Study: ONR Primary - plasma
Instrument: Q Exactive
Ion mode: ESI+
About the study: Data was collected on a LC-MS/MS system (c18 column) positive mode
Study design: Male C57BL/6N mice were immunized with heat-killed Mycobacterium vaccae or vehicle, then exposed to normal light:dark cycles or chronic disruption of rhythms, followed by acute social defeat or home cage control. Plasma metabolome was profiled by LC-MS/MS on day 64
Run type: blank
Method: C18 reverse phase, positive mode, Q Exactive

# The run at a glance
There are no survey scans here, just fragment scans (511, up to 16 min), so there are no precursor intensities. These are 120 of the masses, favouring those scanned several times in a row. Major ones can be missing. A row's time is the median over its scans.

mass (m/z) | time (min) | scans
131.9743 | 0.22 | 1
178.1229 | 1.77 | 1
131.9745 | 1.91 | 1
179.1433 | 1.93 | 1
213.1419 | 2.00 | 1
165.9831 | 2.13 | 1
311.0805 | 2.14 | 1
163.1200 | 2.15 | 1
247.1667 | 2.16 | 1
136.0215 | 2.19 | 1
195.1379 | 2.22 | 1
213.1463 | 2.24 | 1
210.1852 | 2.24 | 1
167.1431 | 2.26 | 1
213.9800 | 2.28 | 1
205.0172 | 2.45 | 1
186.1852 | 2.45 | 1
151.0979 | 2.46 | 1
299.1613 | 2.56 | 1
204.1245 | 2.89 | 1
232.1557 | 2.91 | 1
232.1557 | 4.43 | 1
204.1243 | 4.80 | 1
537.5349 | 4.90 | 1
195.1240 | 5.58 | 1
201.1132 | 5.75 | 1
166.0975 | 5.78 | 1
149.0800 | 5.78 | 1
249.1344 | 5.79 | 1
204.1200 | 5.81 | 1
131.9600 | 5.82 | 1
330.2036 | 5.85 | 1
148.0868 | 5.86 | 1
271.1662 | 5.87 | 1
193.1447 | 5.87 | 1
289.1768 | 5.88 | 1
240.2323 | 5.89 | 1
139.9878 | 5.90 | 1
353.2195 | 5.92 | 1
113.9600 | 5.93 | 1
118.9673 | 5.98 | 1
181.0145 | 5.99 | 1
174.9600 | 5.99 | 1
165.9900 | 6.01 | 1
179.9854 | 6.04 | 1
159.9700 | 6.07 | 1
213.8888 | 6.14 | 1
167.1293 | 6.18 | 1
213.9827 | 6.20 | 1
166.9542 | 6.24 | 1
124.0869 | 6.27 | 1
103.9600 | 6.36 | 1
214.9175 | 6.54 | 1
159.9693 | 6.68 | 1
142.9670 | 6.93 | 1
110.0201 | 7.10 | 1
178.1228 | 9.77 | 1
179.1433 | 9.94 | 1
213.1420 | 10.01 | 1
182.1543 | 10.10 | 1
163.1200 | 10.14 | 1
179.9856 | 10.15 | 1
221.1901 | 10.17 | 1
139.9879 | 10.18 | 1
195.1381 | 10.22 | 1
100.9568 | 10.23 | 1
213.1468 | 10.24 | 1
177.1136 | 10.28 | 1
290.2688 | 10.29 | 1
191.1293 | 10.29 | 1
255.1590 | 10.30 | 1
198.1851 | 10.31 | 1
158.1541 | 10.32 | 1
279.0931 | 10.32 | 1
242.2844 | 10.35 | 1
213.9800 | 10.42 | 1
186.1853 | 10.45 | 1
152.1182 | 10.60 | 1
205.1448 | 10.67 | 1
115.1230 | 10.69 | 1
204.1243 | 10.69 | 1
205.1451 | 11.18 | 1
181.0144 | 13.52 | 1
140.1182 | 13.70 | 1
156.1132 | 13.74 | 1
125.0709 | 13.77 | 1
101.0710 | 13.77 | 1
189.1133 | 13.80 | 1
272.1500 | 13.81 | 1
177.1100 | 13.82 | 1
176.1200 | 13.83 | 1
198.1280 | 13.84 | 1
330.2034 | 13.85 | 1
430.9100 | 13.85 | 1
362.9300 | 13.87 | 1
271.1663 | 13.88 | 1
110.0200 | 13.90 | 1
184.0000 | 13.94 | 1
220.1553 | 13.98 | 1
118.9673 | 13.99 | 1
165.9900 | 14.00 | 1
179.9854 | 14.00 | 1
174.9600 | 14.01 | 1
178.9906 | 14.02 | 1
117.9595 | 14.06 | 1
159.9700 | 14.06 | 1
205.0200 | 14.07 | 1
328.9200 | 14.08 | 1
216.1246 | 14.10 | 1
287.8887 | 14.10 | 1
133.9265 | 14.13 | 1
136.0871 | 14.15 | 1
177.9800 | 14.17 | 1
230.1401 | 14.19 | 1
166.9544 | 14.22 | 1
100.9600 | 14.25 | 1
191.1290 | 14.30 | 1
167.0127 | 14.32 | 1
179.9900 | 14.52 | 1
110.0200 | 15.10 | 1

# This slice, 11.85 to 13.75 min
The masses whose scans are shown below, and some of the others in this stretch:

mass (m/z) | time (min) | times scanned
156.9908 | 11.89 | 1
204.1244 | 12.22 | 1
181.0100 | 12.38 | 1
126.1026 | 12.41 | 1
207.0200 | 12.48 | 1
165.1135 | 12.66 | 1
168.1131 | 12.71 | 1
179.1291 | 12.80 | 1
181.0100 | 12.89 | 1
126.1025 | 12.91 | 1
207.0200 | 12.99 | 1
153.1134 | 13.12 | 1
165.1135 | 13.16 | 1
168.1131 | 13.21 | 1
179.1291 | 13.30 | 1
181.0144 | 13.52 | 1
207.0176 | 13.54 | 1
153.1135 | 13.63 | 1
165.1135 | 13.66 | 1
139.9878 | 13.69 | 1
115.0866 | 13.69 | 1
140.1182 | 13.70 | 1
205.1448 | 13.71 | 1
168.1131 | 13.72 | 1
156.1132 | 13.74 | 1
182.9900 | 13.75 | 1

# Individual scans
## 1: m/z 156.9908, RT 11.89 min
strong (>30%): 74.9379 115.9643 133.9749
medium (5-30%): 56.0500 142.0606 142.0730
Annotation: Likely inorganic or metal-containing ion.

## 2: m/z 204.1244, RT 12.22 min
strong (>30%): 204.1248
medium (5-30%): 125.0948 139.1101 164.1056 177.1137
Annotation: Best ion formula, uncertain: C10H14N5+.
Peak formulas, by exact mass:
164.1056 C8H12N4+•
204.1248 precursor

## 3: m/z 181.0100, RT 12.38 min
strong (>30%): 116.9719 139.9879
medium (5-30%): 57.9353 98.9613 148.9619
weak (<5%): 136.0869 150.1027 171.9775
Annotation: Likely inorganic or metal-containing ion.

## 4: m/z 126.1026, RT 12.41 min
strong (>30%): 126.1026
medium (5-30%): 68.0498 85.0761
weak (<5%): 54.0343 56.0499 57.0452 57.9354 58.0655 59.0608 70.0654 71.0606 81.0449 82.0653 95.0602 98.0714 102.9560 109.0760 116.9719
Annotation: Composition C6H12N3+; not identified further.
Peak formulas, by exact mass:
56.0499 C3H6N+ loss of C3H6N2
57.0452 C2H5N2+ loss of C4H7N
58.0655 C3H8N+ loss of C3H4N2
59.0608 C2H7N2+ loss of C4H5N
68.0498 C4H6N+ loss of C2H6N2
71.0606 C3H7N2+ loss of C3H5N
81.0449 C4H5N2+ loss of C2H7N
85.0761 C4H9N2+ loss of C2H3N
98.0714 C4H8N3+ loss of C2H4
109.0760 C6H9N2+ loss of NH3
126.1026 precursor

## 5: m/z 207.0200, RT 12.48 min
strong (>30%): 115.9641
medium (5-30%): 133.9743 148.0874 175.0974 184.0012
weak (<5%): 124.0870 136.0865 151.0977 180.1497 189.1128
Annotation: Likely inorganic or metal-containing ion.

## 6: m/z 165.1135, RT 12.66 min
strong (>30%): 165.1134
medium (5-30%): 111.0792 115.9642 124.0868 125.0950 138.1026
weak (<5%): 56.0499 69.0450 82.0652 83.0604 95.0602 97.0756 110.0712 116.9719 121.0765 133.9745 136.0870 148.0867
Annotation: Composition C8H13N4+; not identified further.
Peak formulas, by exact mass:
56.0499 C3H6N+
83.0604 C4H7N2+ loss of C4H6N2
95.0602 C5H7N2+ loss of C3H6N2
97.0756 C5H9N2+ loss of C3H4N2
110.0712 C5H8N3+ loss of C3H5N
121.0765 C7H9N2+ loss of CH4N2
124.0868 C6H10N3+ loss of C2H3N
136.0870 C7H10N3+ loss of CH3N
138.1026 C7H12N3+ loss of HCN
148.0867 C8H10N3+ loss of NH3
165.1134 precursor

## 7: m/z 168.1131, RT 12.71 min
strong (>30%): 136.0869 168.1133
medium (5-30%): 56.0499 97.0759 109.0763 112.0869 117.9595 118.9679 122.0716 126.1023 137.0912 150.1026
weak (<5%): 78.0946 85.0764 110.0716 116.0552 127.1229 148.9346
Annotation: Composition C8H14N3O+; not identified further.
Possible structures for C8H13N3O [M+H]+ (probability):
CC(=O)N(C)CCc1c[nH]cn1 (in silico) (0.16)
N-[2-(1H-imidazol-5-yl)ethyl]propanamide, CCC(=O)NCCc1cnc[nH]1 (in silico) (0.03)
something else (0.81)
Peak formulas, by exact mass:
56.0499 C3H6N+
85.0764 C4H9N2+ loss of C4H5NO
97.0759 C5H9N2+ loss of C3H5NO
109.0763 C6H9N2+ loss of C2H5NO
110.0716 C5H8N3+ loss of C3H6O
112.0869 C5H10N3+ loss of C3H4O
122.0716 C6H8N3+ loss of C2H6O
126.1023 C6H12N3+ loss of C2H2O
136.0869 C7H10N3+ loss of CH4O
150.1026 C8H12N3+ loss of H2O
168.1133 precursor

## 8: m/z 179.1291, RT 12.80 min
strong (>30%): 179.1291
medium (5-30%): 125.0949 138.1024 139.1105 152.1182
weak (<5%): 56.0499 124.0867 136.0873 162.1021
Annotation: Composition C9H15N4+; not identified further.
Peak formulas, by exact mass:
56.0499 C3H6N+
124.0867 C6H10N3+ loss of C3H5N
136.0873 C7H10N3+ loss of C2H5N
138.1024 C7H12N3+ loss of C2H3N
152.1182 C8H14N3+ loss of HCN
162.1021 C9H12N3+ loss of NH3
179.1291 precursor

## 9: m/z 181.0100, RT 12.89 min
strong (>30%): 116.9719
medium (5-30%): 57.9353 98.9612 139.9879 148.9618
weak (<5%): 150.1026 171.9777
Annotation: Likely inorganic or metal-containing ion.

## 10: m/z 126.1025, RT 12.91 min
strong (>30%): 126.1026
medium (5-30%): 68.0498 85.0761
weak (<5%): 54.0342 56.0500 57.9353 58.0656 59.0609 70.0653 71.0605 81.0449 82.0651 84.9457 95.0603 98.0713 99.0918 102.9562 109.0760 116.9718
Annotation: Composition C6H12N3+; not identified further.
Peak formulas, by exact mass:
56.0500 C3H6N+ loss of C3H6N2
58.0656 C3H8N+ loss of C3H4N2
68.0498 C4H6N+ loss of C2H6N2
71.0605 C3H7N2+ loss of C3H5N
81.0449 C4H5N2+ loss of C2H7N
85.0761 C4H9N2+ loss of C2H3N
98.0713 C4H8N3+ loss of C2H4
109.0760 C6H9N2+ loss of NH3
126.1026 precursor

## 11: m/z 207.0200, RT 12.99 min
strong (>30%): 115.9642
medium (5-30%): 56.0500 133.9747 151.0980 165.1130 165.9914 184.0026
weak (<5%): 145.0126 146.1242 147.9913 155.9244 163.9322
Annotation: No confident formula. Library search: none.

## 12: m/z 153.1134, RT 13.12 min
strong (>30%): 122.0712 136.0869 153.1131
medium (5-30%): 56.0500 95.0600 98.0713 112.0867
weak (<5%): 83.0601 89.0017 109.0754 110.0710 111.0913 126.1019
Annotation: Likely formula C7H12N4 ([M+H]+, ion C7H13N4+).
Peak formulas, by exact mass:
56.0500 C3H6N+ loss of C4H7N3
95.0600 C5H7N2+ loss of C2H6N2
98.0713 C4H8N3+ loss of C3H5N
112.0867 C5H10N3+ loss of C2H3N
122.0712 C6H8N3+ loss of CH5N
136.0869 C7H10N3+ loss of NH3
153.1131 precursor

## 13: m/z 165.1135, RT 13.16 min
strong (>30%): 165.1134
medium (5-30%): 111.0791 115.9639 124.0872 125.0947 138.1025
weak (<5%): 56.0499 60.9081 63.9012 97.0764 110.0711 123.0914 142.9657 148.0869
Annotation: Composition C8H13N4+; not identified further.
Peak formulas, by exact mass:
56.0499 C3H6N+
97.0764 C5H9N2+ loss of C3H4N2
110.0711 C5H8N3+ loss of C3H5N
123.0914 C7H11N2+ loss of CH2N2
124.0872 C6H10N3+ loss of C2H3N
138.1025 C7H12N3+ loss of HCN
148.0869 C8H10N3+ loss of NH3
165.1134 precursor

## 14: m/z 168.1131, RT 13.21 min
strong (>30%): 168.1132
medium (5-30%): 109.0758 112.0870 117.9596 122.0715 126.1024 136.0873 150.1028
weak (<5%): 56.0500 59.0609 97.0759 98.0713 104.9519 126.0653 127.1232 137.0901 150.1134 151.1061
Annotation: Composition C8H14N3O+; not identified further.
Possible structures for C8H13N3O [M+H]+ (probability):
CC(=O)N(C)CCc1c[nH]cn1 (in silico) (0.16)
N-[2-(1H-imidazol-5-yl)ethyl]propanamide, CCC(=O)NCCc1cnc[nH]1 (in silico) (0.03)
something else (0.81)
Peak formulas, by exact mass:
56.0500 C3H6N+
59.0609 C2H7N2+
97.0759 C5H9N2+ loss of C3H5NO
98.0713 C4H8N3+ loss of C4H6O
109.0758 C6H9N2+ loss of C2H5NO
112.0870 C5H10N3+ loss of C3H4O
122.0715 C6H8N3+ loss of C2H6O
126.0653 C5H8N3O+ loss of C3H6
126.1024 C6H12N3+ loss of C2H2O
136.0873 C7H10N3+ loss of CH4O
150.1028 C8H12N3+ loss of H2O
168.1132 precursor

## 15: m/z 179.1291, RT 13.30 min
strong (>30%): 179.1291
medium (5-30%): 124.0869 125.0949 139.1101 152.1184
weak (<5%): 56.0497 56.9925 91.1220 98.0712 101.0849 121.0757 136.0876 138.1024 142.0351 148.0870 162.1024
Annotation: Composition C9H15N4+; not identified further.
Peak formulas, by exact mass:
56.0497 C3H6N+
98.0712 C4H8N3+ loss of C5H7N
121.0757 C7H9N2+ loss of C2H6N2
124.0869 C6H10N3+ loss of C3H5N
136.0876 C7H10N3+ loss of C2H5N
138.1024 C7H12N3+ loss of C2H3N
148.0870 C8H10N3+ loss of CH5N
152.1184 C8H14N3+ loss of HCN
162.1024 C9H12N3+ loss of NH3
179.1291 precursor

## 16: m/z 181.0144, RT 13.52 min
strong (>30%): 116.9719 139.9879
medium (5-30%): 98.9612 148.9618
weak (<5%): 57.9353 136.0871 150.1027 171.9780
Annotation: Likely inorganic or metal-containing ion.

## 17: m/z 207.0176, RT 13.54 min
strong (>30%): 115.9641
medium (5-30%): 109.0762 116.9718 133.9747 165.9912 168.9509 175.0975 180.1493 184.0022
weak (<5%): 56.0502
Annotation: Likely inorganic or metal-containing ion.

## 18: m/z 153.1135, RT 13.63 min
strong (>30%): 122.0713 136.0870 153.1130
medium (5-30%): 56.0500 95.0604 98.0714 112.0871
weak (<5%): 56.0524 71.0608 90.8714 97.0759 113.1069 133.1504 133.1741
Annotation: Likely formula C7H12N4 ([M+H]+, ion C7H13N4+).
Peak formulas, by exact mass:
56.0500 C3H6N+ loss of C4H7N3
95.0604 C5H7N2+ loss of C2H6N2
98.0714 C4H8N3+ loss of C3H5N
112.0871 C5H10N3+ loss of C2H3N
122.0713 C6H8N3+ loss of CH5N
136.0870 C7H10N3+ loss of NH3
153.1130 precursor

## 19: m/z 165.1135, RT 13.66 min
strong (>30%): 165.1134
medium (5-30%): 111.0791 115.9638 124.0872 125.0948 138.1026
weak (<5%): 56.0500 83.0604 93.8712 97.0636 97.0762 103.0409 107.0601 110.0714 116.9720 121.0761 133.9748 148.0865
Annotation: Composition C8H13N4+; not identified further.
Peak formulas, by exact mass:
56.0500 C3H6N+
83.0604 C4H7N2+ loss of C4H6N2
97.0762 C5H9N2+ loss of C3H4N2
107.0601 C6H7N2+ loss of C2H6N2
110.0714 C5H8N3+ loss of C3H5N
121.0761 C7H9N2+ loss of CH4N2
124.0872 C6H10N3+ loss of C2H3N
138.1026 C7H12N3+ loss of HCN
148.0865 C8H10N3+ loss of NH3
165.1134 precursor

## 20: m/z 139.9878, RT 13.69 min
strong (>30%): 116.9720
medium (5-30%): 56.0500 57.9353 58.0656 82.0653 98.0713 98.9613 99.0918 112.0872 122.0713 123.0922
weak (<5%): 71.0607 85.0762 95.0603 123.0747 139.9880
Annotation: Probably not a sample metabolite as such: nickel adduct ion, NiC4H6N2+.

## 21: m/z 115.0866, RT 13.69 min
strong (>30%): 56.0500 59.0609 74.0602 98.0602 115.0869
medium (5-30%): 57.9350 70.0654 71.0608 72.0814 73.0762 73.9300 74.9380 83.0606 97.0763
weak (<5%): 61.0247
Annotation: Composition C5H11N2O+; not identified further.
Peak formulas, by exact mass:
56.0500 C3H6N+ loss of C2H5NO
59.0609 C2H7N2+ loss of C3H4O
70.0654 C4H8N+ loss of CH3NO
71.0608 C3H7N2+ loss of C2H4O
72.0814 C4H10N+ loss of HNCO
73.0762 C3H9N2+ loss of C2H2O
74.0602 C3H8NO+ loss of C2H3N
83.0606 C4H7N2+ loss of CH4O
97.0763 C5H9N2+ loss of H2O
98.0602 C5H8NO+ loss of NH3
115.0869 precursor

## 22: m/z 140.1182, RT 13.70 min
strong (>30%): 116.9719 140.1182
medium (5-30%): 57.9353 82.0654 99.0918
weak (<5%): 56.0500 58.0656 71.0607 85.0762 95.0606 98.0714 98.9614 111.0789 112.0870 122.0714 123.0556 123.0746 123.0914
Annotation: Best ion formula, uncertain: C7H14N3+.

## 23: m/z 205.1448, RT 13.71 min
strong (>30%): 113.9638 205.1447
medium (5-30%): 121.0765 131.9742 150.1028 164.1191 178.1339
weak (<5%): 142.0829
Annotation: Likely inorganic or metal-containing ion.

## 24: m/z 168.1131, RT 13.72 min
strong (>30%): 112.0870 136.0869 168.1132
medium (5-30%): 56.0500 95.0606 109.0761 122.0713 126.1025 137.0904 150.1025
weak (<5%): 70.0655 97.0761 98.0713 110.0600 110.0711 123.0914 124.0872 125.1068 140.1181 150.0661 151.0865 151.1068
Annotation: Composition C8H14N3O+; not identified further.
Possible structures for C8H13N3O [M+H]+ (probability):
CC(=O)N(C)CCc1c[nH]cn1 (in silico) (0.16)
N-[2-(1H-imidazol-5-yl)ethyl]propanamide, CCC(=O)NCCc1cnc[nH]1 (in silico) (0.03)
something else (0.81)
Peak formulas, by exact mass:
56.0500 C3H6N+
70.0655 C4H8N+ loss of C4H6N2O
95.0606 C5H7N2+ loss of C3H7NO
97.0761 C5H9N2+ loss of C3H5NO
98.0713 C4H8N3+ loss of C4H6O
109.0761 C6H9N2+ loss of C2H5NO
110.0600 C6H8NO+ loss of C2H6N2
110.0711 C5H8N3+ loss of C3H6O
112.0870 C5H10N3+ loss of C3H4O
122.0713 C6H8N3+ loss of C2H6O
123.0914 C7H11N2+ loss of CH3NO
124.0872 C6H10N3+ loss of C2H4O
125.1068 C7H13N2+ loss of HNCO
126.1025 C6H12N3+ loss of C2H2O
136.0869 C7H10N3+ loss of CH4O
140.1181 C7H14N3+ loss of CO
150.1025 C8H12N3+ loss of H2O
151.0865 C8H11N2O+ loss of NH3
168.1132 precursor

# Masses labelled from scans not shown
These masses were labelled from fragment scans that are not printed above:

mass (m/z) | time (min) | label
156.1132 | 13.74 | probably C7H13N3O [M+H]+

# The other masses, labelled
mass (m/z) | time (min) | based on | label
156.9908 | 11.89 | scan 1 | probably an inorganic or metal-containing ion
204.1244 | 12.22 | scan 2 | tentatively C10H14N5+
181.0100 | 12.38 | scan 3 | probably an inorganic or metal-containing ion
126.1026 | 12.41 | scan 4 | C6H12N3+
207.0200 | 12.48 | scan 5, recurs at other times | probably an inorganic or metal-containing ion (perhaps background, or a peak's tail)
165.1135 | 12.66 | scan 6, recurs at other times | C8H13N4+ (perhaps background, or a peak's tail)
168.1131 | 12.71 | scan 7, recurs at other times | C8H14N3O+ (perhaps background, or a peak's tail)
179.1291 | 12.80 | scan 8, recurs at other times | C9H15N4+ (perhaps background, or a peak's tail)
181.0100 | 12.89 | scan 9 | probably an inorganic or metal-containing ion
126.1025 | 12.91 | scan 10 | C6H12N3+
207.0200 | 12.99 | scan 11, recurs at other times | unknown (perhaps background, or a peak's tail)
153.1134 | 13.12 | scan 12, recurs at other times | probably C7H12N4 [M+H]+ (perhaps background, or a peak's tail)
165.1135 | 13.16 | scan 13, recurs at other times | C8H13N4+ (perhaps background, or a peak's tail)
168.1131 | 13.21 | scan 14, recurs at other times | C8H14N3O+ (perhaps background, or a peak's tail)
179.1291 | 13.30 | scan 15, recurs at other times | C9H15N4+ (perhaps background, or a peak's tail)
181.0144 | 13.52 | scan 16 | probably an inorganic or metal-containing ion
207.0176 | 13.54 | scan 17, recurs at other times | probably an inorganic or metal-containing ion (perhaps background, or a peak's tail)
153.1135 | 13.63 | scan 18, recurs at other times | probably C7H12N4 [M+H]+ (perhaps background, or a peak's tail)
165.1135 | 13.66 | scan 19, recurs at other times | C8H13N4+ (perhaps background, or a peak's tail)
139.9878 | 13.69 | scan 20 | probably a nickel adduct ion
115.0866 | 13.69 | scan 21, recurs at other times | C5H11N2O+ (perhaps background, or a peak's tail)
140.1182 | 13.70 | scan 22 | tentatively C7H14N3+
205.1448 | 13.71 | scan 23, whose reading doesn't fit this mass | unknown
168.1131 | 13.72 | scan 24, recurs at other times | C8H14N3O+ (perhaps background, or a peak's tail)
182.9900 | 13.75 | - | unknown